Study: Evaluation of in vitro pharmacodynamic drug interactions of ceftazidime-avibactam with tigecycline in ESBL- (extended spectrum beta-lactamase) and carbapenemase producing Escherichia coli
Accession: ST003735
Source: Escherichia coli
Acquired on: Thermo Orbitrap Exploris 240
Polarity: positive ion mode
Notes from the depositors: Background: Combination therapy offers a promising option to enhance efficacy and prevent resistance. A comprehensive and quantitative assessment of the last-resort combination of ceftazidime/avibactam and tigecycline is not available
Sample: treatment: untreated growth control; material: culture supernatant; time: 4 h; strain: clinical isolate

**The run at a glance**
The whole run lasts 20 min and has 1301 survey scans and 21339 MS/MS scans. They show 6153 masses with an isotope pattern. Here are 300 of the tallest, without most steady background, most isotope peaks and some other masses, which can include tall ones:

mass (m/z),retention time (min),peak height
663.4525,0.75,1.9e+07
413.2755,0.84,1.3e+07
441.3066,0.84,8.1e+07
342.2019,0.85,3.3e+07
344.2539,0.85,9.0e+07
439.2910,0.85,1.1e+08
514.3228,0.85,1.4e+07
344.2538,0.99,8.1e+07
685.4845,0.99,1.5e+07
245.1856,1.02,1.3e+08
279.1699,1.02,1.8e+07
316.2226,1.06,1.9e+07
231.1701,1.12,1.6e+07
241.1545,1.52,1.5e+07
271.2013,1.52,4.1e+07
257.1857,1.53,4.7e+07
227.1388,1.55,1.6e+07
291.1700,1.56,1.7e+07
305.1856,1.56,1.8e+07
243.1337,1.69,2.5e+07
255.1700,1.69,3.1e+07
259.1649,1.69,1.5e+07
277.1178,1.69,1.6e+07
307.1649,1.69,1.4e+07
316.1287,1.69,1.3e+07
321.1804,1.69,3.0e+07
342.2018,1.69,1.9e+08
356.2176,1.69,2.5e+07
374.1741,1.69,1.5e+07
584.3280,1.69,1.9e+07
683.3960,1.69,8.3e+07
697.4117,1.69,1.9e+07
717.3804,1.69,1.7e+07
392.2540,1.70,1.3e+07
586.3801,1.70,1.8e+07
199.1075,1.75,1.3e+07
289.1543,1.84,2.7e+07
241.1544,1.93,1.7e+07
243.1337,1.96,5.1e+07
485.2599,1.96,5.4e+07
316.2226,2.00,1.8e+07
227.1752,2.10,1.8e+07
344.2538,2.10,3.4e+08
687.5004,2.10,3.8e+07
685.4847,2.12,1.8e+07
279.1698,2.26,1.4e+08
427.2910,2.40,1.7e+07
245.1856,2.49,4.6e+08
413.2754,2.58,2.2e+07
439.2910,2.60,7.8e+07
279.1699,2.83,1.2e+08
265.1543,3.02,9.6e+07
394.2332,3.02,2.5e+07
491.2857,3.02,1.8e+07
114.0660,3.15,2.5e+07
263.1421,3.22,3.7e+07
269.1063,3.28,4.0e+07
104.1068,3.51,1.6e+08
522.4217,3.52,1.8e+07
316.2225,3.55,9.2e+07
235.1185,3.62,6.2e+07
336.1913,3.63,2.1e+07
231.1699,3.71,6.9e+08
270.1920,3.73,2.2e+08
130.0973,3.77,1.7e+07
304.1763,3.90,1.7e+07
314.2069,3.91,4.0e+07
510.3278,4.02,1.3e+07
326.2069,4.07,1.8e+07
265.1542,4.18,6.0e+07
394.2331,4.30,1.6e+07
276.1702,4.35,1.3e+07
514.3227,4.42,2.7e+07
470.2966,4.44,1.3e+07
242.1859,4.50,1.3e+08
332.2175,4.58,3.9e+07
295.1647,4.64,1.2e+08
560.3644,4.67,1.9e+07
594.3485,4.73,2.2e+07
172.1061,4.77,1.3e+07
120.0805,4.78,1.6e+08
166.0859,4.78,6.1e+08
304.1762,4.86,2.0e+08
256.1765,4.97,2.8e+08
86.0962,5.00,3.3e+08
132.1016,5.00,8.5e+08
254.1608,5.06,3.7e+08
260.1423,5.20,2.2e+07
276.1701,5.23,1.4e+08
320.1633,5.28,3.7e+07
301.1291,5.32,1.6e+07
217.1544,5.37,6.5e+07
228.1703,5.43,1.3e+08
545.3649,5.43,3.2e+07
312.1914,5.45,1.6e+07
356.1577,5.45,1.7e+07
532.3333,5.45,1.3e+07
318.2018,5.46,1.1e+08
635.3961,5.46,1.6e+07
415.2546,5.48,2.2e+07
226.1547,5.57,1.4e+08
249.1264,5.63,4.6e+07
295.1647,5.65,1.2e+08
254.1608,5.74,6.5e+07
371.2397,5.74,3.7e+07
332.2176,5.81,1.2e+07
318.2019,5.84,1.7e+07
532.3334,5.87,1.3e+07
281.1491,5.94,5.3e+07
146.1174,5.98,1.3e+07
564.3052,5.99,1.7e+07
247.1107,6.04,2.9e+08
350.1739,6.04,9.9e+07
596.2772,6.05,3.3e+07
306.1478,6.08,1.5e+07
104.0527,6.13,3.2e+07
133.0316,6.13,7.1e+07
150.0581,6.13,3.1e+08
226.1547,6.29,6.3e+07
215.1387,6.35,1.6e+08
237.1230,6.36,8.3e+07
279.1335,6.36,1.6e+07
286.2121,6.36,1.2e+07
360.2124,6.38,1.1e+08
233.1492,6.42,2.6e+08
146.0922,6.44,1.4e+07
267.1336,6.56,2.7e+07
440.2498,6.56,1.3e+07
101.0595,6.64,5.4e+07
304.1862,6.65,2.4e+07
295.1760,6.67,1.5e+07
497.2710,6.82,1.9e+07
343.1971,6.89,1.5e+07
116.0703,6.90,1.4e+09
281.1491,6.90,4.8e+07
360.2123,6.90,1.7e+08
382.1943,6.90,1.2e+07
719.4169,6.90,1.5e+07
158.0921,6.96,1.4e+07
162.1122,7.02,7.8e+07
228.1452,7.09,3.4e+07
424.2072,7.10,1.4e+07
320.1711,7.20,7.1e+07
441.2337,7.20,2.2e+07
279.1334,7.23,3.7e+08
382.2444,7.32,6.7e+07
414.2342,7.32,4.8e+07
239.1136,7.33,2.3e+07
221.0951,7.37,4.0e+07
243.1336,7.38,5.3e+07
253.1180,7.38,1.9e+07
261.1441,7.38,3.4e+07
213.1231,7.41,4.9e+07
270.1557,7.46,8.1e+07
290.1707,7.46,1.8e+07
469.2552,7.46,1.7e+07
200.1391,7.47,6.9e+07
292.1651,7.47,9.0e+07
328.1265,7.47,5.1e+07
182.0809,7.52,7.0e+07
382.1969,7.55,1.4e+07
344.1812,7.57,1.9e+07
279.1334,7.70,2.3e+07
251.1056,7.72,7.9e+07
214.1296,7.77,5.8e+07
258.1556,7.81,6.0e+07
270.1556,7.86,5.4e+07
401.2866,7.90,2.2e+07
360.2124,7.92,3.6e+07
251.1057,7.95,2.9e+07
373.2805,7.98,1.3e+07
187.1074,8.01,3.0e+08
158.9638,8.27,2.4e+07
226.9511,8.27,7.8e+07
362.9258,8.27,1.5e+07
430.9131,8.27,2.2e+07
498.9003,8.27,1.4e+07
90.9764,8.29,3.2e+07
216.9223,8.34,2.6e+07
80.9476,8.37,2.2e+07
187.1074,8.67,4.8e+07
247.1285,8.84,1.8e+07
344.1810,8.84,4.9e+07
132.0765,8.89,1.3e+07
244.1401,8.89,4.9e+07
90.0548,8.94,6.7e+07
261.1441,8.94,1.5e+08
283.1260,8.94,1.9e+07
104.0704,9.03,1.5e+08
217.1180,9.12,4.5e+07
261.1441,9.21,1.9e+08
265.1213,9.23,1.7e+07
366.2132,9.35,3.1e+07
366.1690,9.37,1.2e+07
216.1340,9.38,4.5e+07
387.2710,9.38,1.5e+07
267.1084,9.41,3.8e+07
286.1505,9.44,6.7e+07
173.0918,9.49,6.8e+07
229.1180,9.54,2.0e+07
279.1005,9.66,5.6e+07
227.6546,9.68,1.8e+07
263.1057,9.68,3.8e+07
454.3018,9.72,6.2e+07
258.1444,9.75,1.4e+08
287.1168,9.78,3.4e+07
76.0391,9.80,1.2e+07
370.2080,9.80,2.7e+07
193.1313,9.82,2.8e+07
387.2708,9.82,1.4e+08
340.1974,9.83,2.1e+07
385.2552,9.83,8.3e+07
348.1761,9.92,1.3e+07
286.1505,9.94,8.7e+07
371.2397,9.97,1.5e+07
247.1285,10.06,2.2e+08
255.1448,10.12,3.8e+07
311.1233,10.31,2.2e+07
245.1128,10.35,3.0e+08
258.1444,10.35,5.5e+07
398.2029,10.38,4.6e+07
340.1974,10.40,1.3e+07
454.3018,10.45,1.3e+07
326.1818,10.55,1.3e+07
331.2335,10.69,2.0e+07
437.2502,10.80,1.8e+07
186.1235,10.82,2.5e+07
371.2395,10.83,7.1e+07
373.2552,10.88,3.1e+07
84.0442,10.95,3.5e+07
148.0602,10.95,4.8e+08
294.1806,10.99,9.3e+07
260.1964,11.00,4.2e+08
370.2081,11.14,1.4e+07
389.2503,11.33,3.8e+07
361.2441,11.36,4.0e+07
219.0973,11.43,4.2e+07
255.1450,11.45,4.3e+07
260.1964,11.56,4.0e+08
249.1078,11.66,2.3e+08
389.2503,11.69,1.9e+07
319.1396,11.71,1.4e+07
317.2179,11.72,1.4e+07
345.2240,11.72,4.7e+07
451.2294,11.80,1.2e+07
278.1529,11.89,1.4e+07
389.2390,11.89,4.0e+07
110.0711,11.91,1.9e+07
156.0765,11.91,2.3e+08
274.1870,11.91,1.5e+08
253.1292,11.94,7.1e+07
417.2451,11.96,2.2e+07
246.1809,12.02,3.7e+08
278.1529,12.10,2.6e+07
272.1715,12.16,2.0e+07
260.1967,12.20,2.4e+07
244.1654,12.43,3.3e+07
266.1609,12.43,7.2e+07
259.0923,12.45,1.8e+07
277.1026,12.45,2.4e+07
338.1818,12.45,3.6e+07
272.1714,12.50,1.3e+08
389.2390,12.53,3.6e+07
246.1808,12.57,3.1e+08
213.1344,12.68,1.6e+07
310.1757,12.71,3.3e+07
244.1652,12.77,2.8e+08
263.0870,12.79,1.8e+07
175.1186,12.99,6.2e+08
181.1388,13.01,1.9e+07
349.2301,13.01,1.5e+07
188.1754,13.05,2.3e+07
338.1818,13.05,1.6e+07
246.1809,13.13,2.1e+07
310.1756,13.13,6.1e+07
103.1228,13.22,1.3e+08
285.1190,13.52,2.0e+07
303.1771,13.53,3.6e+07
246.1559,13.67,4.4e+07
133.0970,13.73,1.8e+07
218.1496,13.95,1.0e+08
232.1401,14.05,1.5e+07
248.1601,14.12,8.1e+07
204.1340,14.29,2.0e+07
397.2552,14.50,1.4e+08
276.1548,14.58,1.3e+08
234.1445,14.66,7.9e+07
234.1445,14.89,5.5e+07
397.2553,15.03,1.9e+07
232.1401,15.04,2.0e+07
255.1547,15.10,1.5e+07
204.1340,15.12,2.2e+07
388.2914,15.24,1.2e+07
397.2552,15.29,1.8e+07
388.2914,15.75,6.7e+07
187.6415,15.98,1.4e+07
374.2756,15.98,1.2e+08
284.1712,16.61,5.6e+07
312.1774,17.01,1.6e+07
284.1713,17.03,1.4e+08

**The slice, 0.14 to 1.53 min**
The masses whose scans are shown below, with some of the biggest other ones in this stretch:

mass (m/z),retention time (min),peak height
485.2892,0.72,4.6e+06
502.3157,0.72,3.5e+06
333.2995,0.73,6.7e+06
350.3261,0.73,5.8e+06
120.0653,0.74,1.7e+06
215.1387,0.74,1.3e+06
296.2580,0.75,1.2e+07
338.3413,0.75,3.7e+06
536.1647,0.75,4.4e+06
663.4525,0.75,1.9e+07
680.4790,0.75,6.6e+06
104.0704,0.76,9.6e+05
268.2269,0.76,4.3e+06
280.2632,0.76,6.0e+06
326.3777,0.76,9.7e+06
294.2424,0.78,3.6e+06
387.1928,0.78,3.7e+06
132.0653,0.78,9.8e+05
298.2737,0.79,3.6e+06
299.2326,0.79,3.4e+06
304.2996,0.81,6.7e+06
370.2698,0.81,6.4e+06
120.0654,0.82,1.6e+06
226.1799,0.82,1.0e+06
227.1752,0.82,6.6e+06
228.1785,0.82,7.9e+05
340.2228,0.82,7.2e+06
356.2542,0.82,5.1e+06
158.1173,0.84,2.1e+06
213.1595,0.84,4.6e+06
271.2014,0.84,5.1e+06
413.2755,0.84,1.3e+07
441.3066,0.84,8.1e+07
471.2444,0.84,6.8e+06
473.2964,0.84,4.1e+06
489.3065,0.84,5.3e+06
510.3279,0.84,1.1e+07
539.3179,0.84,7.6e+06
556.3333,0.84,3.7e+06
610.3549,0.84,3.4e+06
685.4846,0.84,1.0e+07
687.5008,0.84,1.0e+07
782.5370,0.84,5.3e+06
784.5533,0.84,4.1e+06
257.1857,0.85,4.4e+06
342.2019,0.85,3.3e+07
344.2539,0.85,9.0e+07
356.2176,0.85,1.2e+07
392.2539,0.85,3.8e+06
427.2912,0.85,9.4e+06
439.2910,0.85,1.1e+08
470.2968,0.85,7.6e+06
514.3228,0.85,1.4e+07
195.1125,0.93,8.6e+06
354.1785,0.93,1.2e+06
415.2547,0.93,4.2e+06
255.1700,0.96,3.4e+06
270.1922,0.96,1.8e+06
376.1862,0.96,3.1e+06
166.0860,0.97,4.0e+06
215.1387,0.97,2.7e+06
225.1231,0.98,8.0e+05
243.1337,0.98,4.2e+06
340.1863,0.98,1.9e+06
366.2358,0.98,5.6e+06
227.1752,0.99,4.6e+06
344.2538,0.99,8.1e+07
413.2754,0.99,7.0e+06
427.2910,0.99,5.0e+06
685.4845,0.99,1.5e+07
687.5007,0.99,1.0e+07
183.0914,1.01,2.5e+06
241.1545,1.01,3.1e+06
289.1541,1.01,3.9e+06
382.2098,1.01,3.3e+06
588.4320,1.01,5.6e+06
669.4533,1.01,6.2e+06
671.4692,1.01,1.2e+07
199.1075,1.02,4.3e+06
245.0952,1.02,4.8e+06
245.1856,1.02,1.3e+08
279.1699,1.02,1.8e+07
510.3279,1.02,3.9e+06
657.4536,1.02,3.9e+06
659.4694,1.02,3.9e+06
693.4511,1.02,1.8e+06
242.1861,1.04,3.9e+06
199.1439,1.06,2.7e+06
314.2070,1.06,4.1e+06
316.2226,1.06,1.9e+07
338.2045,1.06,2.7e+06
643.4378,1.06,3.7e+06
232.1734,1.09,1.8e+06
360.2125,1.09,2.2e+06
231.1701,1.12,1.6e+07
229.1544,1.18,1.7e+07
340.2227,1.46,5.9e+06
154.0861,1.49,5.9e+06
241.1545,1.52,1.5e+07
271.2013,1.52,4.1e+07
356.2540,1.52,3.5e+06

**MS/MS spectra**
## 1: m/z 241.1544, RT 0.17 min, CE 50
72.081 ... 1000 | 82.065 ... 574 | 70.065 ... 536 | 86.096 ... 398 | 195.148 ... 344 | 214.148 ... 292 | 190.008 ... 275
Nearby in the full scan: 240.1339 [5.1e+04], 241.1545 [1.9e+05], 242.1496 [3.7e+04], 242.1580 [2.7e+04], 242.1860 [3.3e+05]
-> The ion is C12H21N2O3+. Estimated probability 1.00.
Peaks: 70.065 C4H8N+; 72.081 C4H10N+; 82.065 C5H8N+; 86.096 C5H12N+

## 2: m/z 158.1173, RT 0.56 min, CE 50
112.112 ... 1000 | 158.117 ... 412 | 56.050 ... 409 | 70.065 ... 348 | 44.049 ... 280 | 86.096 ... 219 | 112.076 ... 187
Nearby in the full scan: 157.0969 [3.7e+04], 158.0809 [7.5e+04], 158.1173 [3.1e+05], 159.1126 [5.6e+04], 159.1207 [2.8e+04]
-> C8H16NO2+; most likely C8H15NO2 as [M+H]+. No structure assigned. Estimated probability 0.85.
Peaks: 44.049 C2H6N+; 56.050 C3H6N+; 70.065 C4H8N+ loss of C4H8O2; 86.096 C5H12N+ loss of C3H4O2; 112.076 C6H10NO+ loss of C2H6O; 112.112 C7H14N+ loss of CH2O2; 158.117 C8H16NO2+ precursor
Candidates for C8H15NO2 [M+H]+, with the chance of each: 2-(ethenylamino)-4-methylpentanoic acid, C=CNC(CC(C)C)C(=O)O: 0.15; 2-methyl-4-(2-methylpropyl)-1,3-oxazolidin-5-one, CC(C)CC1NC(C)OC1=O: 0.09; 2-(pentylideneamino)propanoic acid, CCCCC=NC(C)C(=O)O: 0.06; C=CNC(C(=O)O)C(C)CC (in silico): 0.05; something else: 0.65

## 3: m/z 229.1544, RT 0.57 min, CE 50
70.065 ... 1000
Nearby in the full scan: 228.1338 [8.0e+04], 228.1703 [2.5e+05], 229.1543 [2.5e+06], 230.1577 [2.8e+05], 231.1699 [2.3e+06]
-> The ion is C11H21N2O3+. Estimated probability 0.95.
Peaks: 70.065 C4H8N+
Candidates for C11H20N2O3 [M+H]+, with the chance of each: Pro-ile, CCC(C)C(NC(=O)C1CCCN1)C(=O)O: 0.11; something else: 0.89

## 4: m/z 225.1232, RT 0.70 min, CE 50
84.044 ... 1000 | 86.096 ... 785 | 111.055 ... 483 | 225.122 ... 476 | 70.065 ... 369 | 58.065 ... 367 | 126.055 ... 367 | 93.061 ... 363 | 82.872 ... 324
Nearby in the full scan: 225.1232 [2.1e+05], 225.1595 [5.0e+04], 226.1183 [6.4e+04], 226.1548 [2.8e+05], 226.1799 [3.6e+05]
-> Best ion formula, uncertain: C11H17N2O3+. Estimated probability 0.85.
Peaks: 58.065 C3H8N+; 70.065 C4H8N+; 84.044 C4H6NO+; 86.096 C5H12N+; 111.055 C5H7N2O+; 126.055 C6H8NO2+ loss of C5H9NO; 225.122 C11H17N2O3+ precursor

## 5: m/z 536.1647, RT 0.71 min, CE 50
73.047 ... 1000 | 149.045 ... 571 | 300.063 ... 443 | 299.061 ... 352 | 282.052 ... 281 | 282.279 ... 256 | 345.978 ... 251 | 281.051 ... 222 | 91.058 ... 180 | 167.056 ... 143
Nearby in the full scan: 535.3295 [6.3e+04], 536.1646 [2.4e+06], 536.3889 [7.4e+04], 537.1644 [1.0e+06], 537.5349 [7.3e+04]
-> Fragments with one fitting formula: 167.056 C6H7N4O2+, 149.045 C5H9O5+.

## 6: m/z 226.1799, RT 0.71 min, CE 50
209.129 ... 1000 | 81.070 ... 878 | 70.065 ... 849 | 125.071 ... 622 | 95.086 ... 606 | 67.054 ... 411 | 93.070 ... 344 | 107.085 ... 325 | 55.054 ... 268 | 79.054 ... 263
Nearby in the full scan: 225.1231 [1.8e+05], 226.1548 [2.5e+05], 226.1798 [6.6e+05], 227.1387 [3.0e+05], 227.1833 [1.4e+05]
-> Best ion formula, uncertain: C13H24NO2+. Estimated probability 0.65.
Peaks: 55.054 C4H7+; 67.054 C5H7+; 70.065 C4H8N+; 79.054 C6H7+; 81.070 C6H9+; 93.070 C7H9+; 95.086 C7H11+; 107.085 C8H11+

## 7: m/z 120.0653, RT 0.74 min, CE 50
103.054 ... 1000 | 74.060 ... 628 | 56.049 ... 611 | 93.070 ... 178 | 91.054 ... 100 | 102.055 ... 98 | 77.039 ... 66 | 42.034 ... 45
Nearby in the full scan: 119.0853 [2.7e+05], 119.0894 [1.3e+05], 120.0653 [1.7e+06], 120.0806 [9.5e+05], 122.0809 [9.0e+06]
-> The ion is C4H10NO3+. Estimated probability 1.00. Likely class: Carboxylic acids and derivatives.
Peaks: 42.034 C2H4N+ loss of C2H6O3; 56.049 C3H6N+ loss of CH2O2 + H2O; 74.060 C3H8NO+ loss of CH2O2; 102.055 C4H8NO2+ loss of H2O

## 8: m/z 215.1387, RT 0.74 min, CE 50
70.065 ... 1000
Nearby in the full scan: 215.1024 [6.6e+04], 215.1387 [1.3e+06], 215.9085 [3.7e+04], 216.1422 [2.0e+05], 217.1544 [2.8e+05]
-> Likely H-Pro-Val-OH, CC(C)C(NC(=O)C1CCCN1)C(=O)O or a close isomer (C10H18N2O3, [M+H]+). Estimated probability 0.78.
Peaks: 70.065 C4H8N+

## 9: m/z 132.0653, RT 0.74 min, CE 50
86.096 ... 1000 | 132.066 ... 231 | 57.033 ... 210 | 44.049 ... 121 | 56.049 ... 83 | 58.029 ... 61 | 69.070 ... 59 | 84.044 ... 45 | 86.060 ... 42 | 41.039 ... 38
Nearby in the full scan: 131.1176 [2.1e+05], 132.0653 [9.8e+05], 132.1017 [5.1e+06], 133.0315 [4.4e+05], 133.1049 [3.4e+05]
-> The ion is C5H10NO3+. Some main peaks are unassigned, so the spectrum may be mixed. The spectrum may be mixed.

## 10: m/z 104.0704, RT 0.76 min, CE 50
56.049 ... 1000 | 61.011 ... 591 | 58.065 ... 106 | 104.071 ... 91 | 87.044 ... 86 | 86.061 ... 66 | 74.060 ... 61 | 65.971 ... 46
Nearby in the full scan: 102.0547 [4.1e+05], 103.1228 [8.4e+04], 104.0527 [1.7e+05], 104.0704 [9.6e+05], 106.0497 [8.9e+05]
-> C4H10NO2+; most likely C4H9NO2 as [M+H]+. No structure assigned. Estimated probability 0.86.
Peaks: 56.049 C3H6N+ loss of CH4O2; 58.065 C3H8N+ loss of CH2O2; 74.060 C3H8NO+ loss of CH2O; 86.061 C4H8NO+ loss of H2O; 87.044 C4H7O2+ loss of NH3; 104.071 C4H10NO2+ precursor
Candidates for C4H9NO2 [M+H]+, with the chance of each: (3-aminooxetan-3-yl)methanol, NC1(CO)COC1: 0.11; something else: 0.89

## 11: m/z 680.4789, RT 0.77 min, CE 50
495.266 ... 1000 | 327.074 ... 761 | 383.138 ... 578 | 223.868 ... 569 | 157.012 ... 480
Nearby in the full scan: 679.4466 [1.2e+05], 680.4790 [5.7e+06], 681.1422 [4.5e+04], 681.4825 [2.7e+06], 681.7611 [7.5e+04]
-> The ion is C42H67NO4P+. Another ion of the same compound would help confirm this. Some main peaks are unassigned, so the spectrum may be mixed.

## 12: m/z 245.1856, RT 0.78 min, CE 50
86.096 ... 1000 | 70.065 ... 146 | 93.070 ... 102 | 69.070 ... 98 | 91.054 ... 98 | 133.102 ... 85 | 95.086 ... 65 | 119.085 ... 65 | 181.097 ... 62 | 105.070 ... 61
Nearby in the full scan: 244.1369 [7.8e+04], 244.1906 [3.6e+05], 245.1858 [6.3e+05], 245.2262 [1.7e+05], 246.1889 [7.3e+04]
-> [M+H]+ of C12H24N2O3; a weak lead is H-Leu-Ile-OH, CCC(C)C(NC(=O)C(N)CC(C)C)C(=O)O or something close to it. Estimated probability 0.54.
Peaks: 69.070 C5H9+; 70.065 C4H8N+; 86.096 C5H12N+; 91.054 C7H7+; 93.070 C7H9+; 95.086 C7H11+; 105.070 C8H9+; 119.085 C9H11+; 133.102 C10H13+

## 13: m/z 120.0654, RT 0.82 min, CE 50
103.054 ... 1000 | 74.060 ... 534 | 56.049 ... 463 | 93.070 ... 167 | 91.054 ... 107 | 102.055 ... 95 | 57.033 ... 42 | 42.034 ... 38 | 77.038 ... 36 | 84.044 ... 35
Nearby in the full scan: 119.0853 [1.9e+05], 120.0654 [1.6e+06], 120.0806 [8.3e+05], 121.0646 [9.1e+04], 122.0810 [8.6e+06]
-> The ion is C4H10NO3+.

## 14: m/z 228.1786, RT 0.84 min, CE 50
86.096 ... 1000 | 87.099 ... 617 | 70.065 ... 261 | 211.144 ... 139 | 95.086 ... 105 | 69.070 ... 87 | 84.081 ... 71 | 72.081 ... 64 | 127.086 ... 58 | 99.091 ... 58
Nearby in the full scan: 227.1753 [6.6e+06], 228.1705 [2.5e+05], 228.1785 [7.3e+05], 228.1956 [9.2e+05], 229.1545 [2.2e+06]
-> The ion is C12H23N2O2+. What was isolated is the M+1 isotope of that ion. Estimated probability 0.97. The spectrum may be mixed.

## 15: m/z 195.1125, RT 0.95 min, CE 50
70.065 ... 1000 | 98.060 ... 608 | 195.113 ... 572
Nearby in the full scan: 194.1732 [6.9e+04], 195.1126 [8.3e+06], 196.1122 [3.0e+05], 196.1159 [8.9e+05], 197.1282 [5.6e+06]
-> The ion is C10H15N2O2+. Estimated probability 0.99.
Peaks: 70.065 C4H8N+; 98.060 C5H8NO+ loss of C5H7NO; 195.113 C10H15N2O2+ precursor

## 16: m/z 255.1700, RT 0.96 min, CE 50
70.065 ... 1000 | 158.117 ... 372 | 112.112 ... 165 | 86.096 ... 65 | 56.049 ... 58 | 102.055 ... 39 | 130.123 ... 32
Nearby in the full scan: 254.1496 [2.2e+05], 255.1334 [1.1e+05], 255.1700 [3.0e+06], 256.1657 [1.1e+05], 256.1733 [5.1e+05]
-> C13H23N2O3+; most likely C13H22N2O3 as [M+H]+. No structure assigned. Estimated probability 0.77.
Peaks: 56.049 C3H6N+; 70.065 C4H8N+; 86.096 C5H12N+; 112.112 C7H14N+; 158.117 C8H16NO2+ loss of C5H7NO

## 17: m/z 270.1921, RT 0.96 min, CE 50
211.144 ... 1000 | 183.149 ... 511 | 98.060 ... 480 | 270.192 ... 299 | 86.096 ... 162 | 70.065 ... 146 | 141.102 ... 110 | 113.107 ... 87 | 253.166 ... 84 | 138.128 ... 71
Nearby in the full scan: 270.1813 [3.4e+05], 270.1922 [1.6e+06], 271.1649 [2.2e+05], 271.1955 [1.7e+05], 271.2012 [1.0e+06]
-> C12H24N5O2+; most likely C12H23N5O2 as [M+H]+. No structure assigned. Estimated probability 0.99.
Peaks: 70.065 C4H8N+; 86.096 C5H12N+; 98.060 C5H8NO+; 113.107 C6H13N2+; 138.128 C9H16N+; 141.102 C7H13N2O+; 183.149 C10H19N2O+ loss of C2H5N3O; 211.144 C11H19N2O2+ loss of CH5N3; 253.166 C12H21N4O2+ loss of NH3; 270.192 C12H24N5O2+ precursor
Candidates for C12H23N5O2 [M+H]+, with the chance of each: cyclo(L-Leu-Arg), CC(C)CC1NC(=O)C(CCCNC(=N)N)NC1=O: 0.44; CCC(C)C1NC(=O)C(CCCNC(=N)N)NC1=O (in silico): 0.07; something else: 0.49

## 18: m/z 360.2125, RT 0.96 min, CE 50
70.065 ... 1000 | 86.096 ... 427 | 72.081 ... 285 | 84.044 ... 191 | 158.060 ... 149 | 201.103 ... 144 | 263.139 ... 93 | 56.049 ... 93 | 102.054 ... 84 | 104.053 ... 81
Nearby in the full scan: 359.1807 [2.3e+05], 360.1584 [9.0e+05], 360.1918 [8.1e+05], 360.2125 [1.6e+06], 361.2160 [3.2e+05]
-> C16H30N3O6+; most likely C16H29N3O6 as [M+H]+. No structure assigned. Estimated probability 0.92.
Peaks: 56.049 C3H6N+; 70.065 C4H8N+; 72.081 C4H10N+; 84.044 C4H6NO+; 86.096 C5H12N+; 102.054 C4H8NO2+; 158.060 C10H8NO+; 263.139 C14H19N2O3+

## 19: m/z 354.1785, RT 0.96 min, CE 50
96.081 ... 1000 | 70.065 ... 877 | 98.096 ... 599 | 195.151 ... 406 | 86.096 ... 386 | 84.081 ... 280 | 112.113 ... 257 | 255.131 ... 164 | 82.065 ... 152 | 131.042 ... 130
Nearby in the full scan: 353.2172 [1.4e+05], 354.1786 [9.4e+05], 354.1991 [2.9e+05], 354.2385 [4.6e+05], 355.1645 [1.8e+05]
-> C15H29KN3O4+; most likely C15H29N3O4 as [M+K]+. No structure assigned. Another ion of the same compound would help confirm this. Estimated probability 0.92.
Peaks: 70.065 C4H8N+; 82.065 C5H8N+; 84.081 C5H10N+; 86.096 C5H12N+; 96.081 C6H10N+; 98.096 C6H12N+; 112.113 C7H14N+; 195.151 C11H24K+

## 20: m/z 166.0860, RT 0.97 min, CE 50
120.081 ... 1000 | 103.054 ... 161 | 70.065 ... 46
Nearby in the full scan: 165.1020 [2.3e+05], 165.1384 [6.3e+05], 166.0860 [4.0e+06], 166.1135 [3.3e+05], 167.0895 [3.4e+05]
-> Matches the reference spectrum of Phenylalanine. Formula C9H11NO2, ion [M+H]+, structure c1ccccc1CC(N)C(=O)O.
Peaks: 103.054 C8H7+ loss of CH5NO2; 120.081 C8H10N+ loss of CH2O2

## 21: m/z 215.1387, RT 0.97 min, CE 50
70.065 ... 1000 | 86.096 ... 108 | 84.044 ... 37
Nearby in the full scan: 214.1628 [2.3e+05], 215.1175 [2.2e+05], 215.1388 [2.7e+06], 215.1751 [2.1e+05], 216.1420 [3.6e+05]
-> C10H18N2O3, seen as [M+H]+. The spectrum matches H-Pro-Val-OH, OC(=O)C(NC(=O)C1CCCN1)C(C)C (MSI level 2).
Peaks: 70.065 C4H8N+ pyrrolinium (proline/pyrrolidine immonium); 84.044 C4H6NO+; 86.096 C5H12N+

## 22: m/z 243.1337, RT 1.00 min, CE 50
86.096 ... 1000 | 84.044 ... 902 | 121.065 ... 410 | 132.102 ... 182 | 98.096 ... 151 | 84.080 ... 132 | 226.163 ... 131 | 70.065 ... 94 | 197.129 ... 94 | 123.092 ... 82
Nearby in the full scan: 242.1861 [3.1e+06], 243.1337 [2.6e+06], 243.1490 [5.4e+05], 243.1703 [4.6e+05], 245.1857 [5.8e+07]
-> The ion is C11H19N2O4+. Estimated probability 1.00.
Peaks: 70.065 C4H8N+; 84.044 C4H6NO+; 84.080 C5H10N+; 86.096 C5H12N+; 98.096 C6H12N+; 121.065 C8H9O+; 123.092 C7H11N2+; 132.102 C6H14NO2+; 197.129 C10H17N2O2+ loss of CH2O2

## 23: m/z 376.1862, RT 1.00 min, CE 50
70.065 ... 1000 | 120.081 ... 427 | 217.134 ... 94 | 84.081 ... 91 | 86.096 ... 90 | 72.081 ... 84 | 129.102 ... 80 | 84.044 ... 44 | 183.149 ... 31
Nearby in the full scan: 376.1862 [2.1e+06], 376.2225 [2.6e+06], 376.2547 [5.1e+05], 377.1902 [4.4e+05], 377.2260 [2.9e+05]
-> C19H26N3O5+; most likely C19H25N3O5 as [M+H]+. No structure assigned. Estimated probability 0.98.
Peaks: 70.065 C4H8N+; 72.081 C4H10N+; 84.044 C4H6NO+; 84.081 C5H10N+; 86.096 C5H12N+; 120.081 C8H10N+; 129.102 C6H13N2O+; 217.134 C13H17N2O+

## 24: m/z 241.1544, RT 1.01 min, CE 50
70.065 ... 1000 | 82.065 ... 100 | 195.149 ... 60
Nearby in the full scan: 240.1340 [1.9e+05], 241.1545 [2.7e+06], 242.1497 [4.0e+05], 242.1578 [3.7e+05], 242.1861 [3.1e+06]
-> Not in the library, but it fragments like Pro-ile (CCC(C)C(NC(=O)C1CCCN1)C(=O)O) offset by +12.0000 = +C. 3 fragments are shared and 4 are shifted. Ion C12H21N2O3+, neutral C12H20N2O3. The scaffold is a hypothesis.
Peaks: 70.065 C4H8N+; 82.065 C5H8N+; 195.149 C11H19N2O+ loss of CH2O2

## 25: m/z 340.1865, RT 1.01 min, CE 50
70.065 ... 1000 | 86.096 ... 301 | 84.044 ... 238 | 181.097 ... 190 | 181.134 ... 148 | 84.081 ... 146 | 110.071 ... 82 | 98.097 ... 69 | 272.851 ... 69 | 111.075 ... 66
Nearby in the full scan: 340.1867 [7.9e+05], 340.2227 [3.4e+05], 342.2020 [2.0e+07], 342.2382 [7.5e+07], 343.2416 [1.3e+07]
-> The ion is C16H26N3O5+. Estimated probability 0.98.
Peaks: 70.065 C4H8N+; 84.044 C4H6NO+; 84.081 C5H10N+; 86.096 C5H12N+; 98.097 C6H12N+; 110.071 C5H8N3+; 181.097 C9H13N2O2+; 181.134 C10H17N2O+

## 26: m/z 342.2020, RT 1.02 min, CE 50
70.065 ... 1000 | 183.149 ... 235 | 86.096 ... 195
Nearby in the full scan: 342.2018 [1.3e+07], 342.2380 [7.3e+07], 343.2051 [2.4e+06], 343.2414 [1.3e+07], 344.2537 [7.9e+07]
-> C16H28N3O5+; most likely C16H27N3O5 as [M+H]+. No structure assigned. Estimated probability 0.98.
Peaks: 70.065 C4H8N+; 86.096 C5H12N+; 183.149 C10H19N2O+

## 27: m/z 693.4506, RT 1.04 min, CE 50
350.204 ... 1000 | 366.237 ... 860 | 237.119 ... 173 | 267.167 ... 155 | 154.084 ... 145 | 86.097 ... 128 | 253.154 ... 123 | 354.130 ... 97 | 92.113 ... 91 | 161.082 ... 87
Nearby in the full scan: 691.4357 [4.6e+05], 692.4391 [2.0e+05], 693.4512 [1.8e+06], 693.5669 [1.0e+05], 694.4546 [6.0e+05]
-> Fragments with one fitting formula: 161.082 C8H9N4+, 86.097 C5H12N+.

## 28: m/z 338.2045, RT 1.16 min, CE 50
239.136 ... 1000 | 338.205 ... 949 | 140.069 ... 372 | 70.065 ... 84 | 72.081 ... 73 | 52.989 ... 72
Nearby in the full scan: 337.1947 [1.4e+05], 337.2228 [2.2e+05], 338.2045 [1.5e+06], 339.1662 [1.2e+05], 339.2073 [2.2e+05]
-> C15H29N3NaO4+; most likely C15H29N3O4 as [M+Na]+. No structure assigned. Estimated probability 0.97.
Peaks: 70.065 C4H8N+; 72.081 C4H10N+; 140.069 C5H11NNaO2+; 239.136 C10H20N2NaO3+ loss of C5H9NO; 338.205 C15H29N3NaO4+ precursor
Candidates for C15H29N3O4 [M+Na]+, with the chance of each: CC(C)C(N)C(=O)NC(C(=O)NC(C(=O)O)C(C)C)C(C)C: 0.46; something else: 0.54

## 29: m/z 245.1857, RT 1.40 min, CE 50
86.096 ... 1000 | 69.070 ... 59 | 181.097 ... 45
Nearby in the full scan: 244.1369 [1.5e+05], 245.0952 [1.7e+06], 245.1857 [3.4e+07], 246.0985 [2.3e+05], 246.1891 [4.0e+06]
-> [M+H]+ of C12H24N2O3; a weak lead is H-Leu-Ile-OH, CCC(C)C(NC(=O)C(N)CC(C)C)C(=O)O or something close to it. Estimated probability 0.58.
Peaks: 69.070 C5H9+; 86.096 C5H12N+

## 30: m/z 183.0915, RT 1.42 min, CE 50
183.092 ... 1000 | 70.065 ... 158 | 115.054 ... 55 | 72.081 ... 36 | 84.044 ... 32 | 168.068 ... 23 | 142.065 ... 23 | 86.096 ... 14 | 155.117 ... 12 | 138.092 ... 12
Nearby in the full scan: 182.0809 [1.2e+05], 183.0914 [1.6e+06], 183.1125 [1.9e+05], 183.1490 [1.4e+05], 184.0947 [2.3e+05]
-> The ion is C12H11N2+.

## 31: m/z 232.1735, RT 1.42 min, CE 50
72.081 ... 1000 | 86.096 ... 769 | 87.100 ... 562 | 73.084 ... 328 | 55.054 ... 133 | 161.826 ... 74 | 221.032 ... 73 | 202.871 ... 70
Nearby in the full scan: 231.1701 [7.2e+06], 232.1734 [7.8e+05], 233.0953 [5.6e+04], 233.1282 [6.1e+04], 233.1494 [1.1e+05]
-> [M+H]+ of C11H22N2O3; a weak lead is ValylIsoleucine, CCC(C)C(NC(=O)C(N)C(C)C)C(=O)O or something close to it. Estimated probability 0.51. Likely class: Carboxylic acids and derivatives. What was isolated is the M+1 isotope of that ion.

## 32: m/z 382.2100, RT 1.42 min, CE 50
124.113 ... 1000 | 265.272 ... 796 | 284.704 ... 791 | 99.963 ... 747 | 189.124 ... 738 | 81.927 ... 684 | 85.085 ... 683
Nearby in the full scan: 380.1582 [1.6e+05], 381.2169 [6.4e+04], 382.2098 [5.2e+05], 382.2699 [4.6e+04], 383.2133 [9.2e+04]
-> The ion is C17H33KN3O4+. Another ion of the same compound would help confirm this. Some main peaks are unassigned, so the spectrum may be mixed.

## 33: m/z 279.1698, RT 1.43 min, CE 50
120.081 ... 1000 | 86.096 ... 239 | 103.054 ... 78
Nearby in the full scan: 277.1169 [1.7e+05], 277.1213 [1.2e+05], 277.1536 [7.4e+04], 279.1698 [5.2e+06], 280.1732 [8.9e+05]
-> [M+H]+ of C15H22N2O3; a weak lead is H-Phe-Leu-OH, CC(C)CC(NC(=O)C(N)Cc1ccccc1)C(=O)O or something close to it. Estimated probability 0.55.
Peaks: 86.096 C5H12N+; 103.054 C8H7+; 120.081 C8H10N+

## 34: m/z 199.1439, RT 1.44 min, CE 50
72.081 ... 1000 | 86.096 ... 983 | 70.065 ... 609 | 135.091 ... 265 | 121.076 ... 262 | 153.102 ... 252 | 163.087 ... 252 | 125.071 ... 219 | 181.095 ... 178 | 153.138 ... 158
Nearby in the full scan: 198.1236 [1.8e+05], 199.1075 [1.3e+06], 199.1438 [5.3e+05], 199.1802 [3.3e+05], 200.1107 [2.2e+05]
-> C10H19N2O2+; most likely C10H18N2O2 as [M+H]+. No structure assigned. Estimated probability 0.82. The spectrum may be mixed.
Peaks: 70.065 C4H8N+; 72.081 C4H10N+; 86.096 C5H12N+; 121.076 C7H9N2+; 125.071 C6H9N2O+ loss of C4H10O; 135.091 C8H11N2+; 153.102 C8H13N2O+ loss of C2H6O; 153.138 C9H17N2+ loss of CH2O2

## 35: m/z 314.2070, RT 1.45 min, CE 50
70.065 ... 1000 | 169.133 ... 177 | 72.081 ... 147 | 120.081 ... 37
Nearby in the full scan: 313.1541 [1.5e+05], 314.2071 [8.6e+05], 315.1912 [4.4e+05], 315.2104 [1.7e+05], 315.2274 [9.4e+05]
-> [M+H]+ of C15H27N3O4; a weak lead is Pro-Val-Val, CC(C)C(NC(=O)C(NC(=O)C1CCCN1)C(C)C)C(=O)O or something close to it. Estimated probability 0.66.
Peaks: 70.065 C4H8N+; 72.081 C4H10N+; 169.133 C9H17N2O+

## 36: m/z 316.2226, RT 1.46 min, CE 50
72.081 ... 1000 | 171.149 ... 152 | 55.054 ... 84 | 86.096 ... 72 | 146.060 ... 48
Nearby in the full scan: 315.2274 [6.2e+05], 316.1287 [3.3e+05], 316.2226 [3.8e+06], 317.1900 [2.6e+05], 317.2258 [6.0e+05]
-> This mass peaks at the same time as that of scan 28, and the two masses fit one molecule, C15H29N3O4, as [M+Na]+ there and [M+H]+ here. Likely CC(C)C(N)C(=O)NC(C(=O)NC(C(=O)O)C(C)C)C(C)C or a close isomer (C15H29N3O4, [M+H]+). Estimated probability 0.77.
Peaks: 55.054 C4H7+; 72.081 C4H10N+; 86.096 C5H12N+; 146.060 C9H8NO+; 171.149 C9H19N2O+

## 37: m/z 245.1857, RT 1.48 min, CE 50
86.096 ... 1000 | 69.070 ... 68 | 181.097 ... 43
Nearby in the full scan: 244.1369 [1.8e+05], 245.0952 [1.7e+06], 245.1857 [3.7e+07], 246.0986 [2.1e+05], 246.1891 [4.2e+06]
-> [M+H]+ of C12H24N2O3; a weak lead is H-Leu-Ile-OH, CCC(C)C(NC(=O)C(N)CC(C)C)C(=O)O or something close to it. Estimated probability 0.57.
Peaks: 69.070 C5H9+; 86.096 C5H12N+

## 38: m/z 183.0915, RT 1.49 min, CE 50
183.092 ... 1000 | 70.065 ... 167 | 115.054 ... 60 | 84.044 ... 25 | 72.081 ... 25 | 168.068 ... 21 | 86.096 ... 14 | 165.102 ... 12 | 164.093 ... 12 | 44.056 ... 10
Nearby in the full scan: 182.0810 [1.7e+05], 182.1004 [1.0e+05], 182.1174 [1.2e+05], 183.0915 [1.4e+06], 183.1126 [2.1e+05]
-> The ion is C12H11N2+.

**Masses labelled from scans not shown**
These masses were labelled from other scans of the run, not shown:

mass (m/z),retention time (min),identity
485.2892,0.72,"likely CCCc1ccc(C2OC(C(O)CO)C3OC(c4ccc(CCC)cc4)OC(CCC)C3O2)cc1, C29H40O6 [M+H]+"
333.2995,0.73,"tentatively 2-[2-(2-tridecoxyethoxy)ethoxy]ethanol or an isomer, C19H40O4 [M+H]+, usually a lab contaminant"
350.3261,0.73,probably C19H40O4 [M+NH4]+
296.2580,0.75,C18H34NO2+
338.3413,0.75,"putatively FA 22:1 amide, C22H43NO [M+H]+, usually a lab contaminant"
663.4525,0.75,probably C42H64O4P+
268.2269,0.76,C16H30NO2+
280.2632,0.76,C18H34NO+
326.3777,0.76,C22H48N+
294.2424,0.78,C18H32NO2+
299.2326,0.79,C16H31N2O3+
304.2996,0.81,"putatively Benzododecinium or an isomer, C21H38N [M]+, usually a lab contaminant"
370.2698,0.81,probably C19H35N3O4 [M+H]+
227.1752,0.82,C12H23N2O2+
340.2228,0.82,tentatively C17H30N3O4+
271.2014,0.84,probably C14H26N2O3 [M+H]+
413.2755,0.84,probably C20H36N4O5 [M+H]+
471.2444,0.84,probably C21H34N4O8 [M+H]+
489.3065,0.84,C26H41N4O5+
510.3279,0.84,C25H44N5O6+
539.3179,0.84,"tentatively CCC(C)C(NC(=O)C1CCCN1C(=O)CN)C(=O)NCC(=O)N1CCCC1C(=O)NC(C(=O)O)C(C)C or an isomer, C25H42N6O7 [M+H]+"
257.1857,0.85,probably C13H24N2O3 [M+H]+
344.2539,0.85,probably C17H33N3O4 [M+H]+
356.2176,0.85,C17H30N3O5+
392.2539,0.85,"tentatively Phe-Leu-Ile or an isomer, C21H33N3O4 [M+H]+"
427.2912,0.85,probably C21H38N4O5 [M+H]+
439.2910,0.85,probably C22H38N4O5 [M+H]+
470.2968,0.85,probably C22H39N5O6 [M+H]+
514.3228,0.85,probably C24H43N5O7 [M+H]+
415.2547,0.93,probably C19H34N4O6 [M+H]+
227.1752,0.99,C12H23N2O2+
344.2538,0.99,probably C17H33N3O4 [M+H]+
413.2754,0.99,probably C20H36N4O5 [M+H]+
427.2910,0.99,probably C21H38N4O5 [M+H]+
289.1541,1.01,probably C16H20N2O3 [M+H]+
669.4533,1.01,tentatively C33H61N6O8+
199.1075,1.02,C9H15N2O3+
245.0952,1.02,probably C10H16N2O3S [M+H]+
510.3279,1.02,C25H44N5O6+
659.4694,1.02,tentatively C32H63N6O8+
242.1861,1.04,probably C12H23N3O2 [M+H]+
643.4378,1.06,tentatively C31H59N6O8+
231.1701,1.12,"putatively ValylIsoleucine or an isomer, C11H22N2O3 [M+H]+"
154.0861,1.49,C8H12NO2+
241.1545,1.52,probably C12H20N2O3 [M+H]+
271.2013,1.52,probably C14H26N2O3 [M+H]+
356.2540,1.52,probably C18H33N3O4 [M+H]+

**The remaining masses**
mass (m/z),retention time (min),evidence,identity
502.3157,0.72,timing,probably [M+NH4]+ of the molecule that gives 485.2892 (C29H40O6)
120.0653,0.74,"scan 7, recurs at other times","C4H10NO3+ (perhaps background, or a peak's tail)"
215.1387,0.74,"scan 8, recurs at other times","likely H-Pro-Val-OH or an isomer, C10H18N2O3 [M+H]+ (perhaps background, or a peak's tail)"
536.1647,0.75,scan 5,unknown
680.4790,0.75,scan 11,probably C42H67NO4P+ (the spectrum may be mixed)
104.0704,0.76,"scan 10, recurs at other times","probably C4H9NO2 [M+H]+ (perhaps background, or a peak's tail)"
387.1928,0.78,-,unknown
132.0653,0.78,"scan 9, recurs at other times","probably C5H10NO3+ (the spectrum may be mixed) (perhaps background, or a peak's tail)"
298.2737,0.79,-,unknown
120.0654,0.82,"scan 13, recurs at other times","probably C4H10NO3+ (perhaps background, or a peak's tail)"
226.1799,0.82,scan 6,tentatively C13H24NO2+
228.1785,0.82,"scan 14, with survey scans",probably an isotope peak of 226.1799
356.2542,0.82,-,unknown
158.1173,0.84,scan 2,probably C8H15NO2 [M+H]+
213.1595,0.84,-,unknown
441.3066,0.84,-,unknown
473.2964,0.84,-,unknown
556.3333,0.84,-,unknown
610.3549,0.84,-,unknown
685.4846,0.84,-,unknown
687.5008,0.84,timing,probably [2M+H]+ of the molecule that gives 344.2539 (C17H33N3O4)
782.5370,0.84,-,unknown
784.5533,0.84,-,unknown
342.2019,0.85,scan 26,probably C16H27N3O5 [M+H]+
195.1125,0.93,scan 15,C10H15N2O2+
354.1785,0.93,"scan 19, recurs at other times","probably C15H29N3O4 [M+K]+ (perhaps background, or a peak's tail)"
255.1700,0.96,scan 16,probably C13H22N2O3 [M+H]+
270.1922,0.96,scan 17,probably C12H23N5O2 [M+H]+
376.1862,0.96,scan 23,probably C19H25N3O5 [M+H]+
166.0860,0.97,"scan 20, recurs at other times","putatively Phenylalanine, C9H11NO2 [M+H]+ (perhaps background, or a peak's tail)"
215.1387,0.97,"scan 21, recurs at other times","putatively H-Pro-Val-OH, C10H18N2O3 [M+H]+ (perhaps background, or a peak's tail)"
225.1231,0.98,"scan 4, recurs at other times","tentatively C11H17N2O3+ (perhaps background, or a peak's tail)"
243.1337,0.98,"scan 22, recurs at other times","C11H19N2O4+ (perhaps background, or a peak's tail)"
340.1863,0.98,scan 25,C16H26N3O5+
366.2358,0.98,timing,probably [M+Na]+ of the molecule that gives 344.2538 (C17H33N3O4)
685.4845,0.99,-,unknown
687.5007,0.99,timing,probably [2M+H]+ of the molecule that gives 344.2538 (C17H33N3O4)
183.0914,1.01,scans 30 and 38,probably C12H11N2+
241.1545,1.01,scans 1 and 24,C12H21N2O3+
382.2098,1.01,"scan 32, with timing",probably [M+K]+ of the molecule that gives 344.2538 (C17H33N3O4)
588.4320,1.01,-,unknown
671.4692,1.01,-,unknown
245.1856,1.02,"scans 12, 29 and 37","tentatively H-Leu-Ile-OH or an isomer, C12H24N2O3 [M+H]+"
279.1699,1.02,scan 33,"tentatively H-Phe-Leu-OH or an isomer, C15H22N2O3 [M+H]+"
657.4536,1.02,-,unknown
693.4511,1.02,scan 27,unknown
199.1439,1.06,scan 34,probably C10H18N2O2 [M+H]+ (the spectrum may be mixed)
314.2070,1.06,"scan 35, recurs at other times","tentatively Pro-Val-Val or an isomer, C15H27N3O4 [M+H]+ (perhaps background, or a peak's tail)"
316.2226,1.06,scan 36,"likely CC(C)C(N)C(=O)NC(C(=O)NC(C(=O)O)C(C)C)C(C)C or an isomer, C15H29N3O4 [M+H]+"
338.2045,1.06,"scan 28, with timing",probably [M+Na]+ of the molecule that gives 316.2226 (likely CC(C)C(N)C(=O)NC(C(=O)NC(C(=O)O)C(C)C)C(C)C or an isomer)
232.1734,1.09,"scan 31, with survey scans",probably an isotope peak of 231.1701
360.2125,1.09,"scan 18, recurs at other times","probably C16H29N3O6 [M+H]+ (perhaps background, or a peak's tail)"
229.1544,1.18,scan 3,C11H21N2O3+
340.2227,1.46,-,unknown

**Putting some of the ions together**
- At 0.72 min, 2 masses probably come from one molecule, likely CCCc1ccc(C2OC(C(O)CO)C3OC(c4ccc(CCC)cc4)OC(CCC)C3O2)cc1 (C29H40O6): 485.2892 [M+H]+ and 502.3157 [M+NH4]+.
- At 0.85 min, 2 masses probably come from one molecule, C17H33N3O4: 344.2539 [M+H]+ and 687.5008 [2M+H]+.
- At 0.99 min, 4 masses probably come from one molecule, C17H33N3O4: 344.2538 [M+H]+, 366.2358 [M+Na]+, 382.2098 [M+K]+ and 687.5007 [2M+H]+.
- At 1.06 min, 2 masses probably come from one molecule, likely CC(C)C(N)C(=O)NC(C(=O)NC(C(=O)O)C(C)C)C(C)C or an isomer (C15H29N3O4): 316.2226 [M+H]+ and 338.2045 [M+Na]+.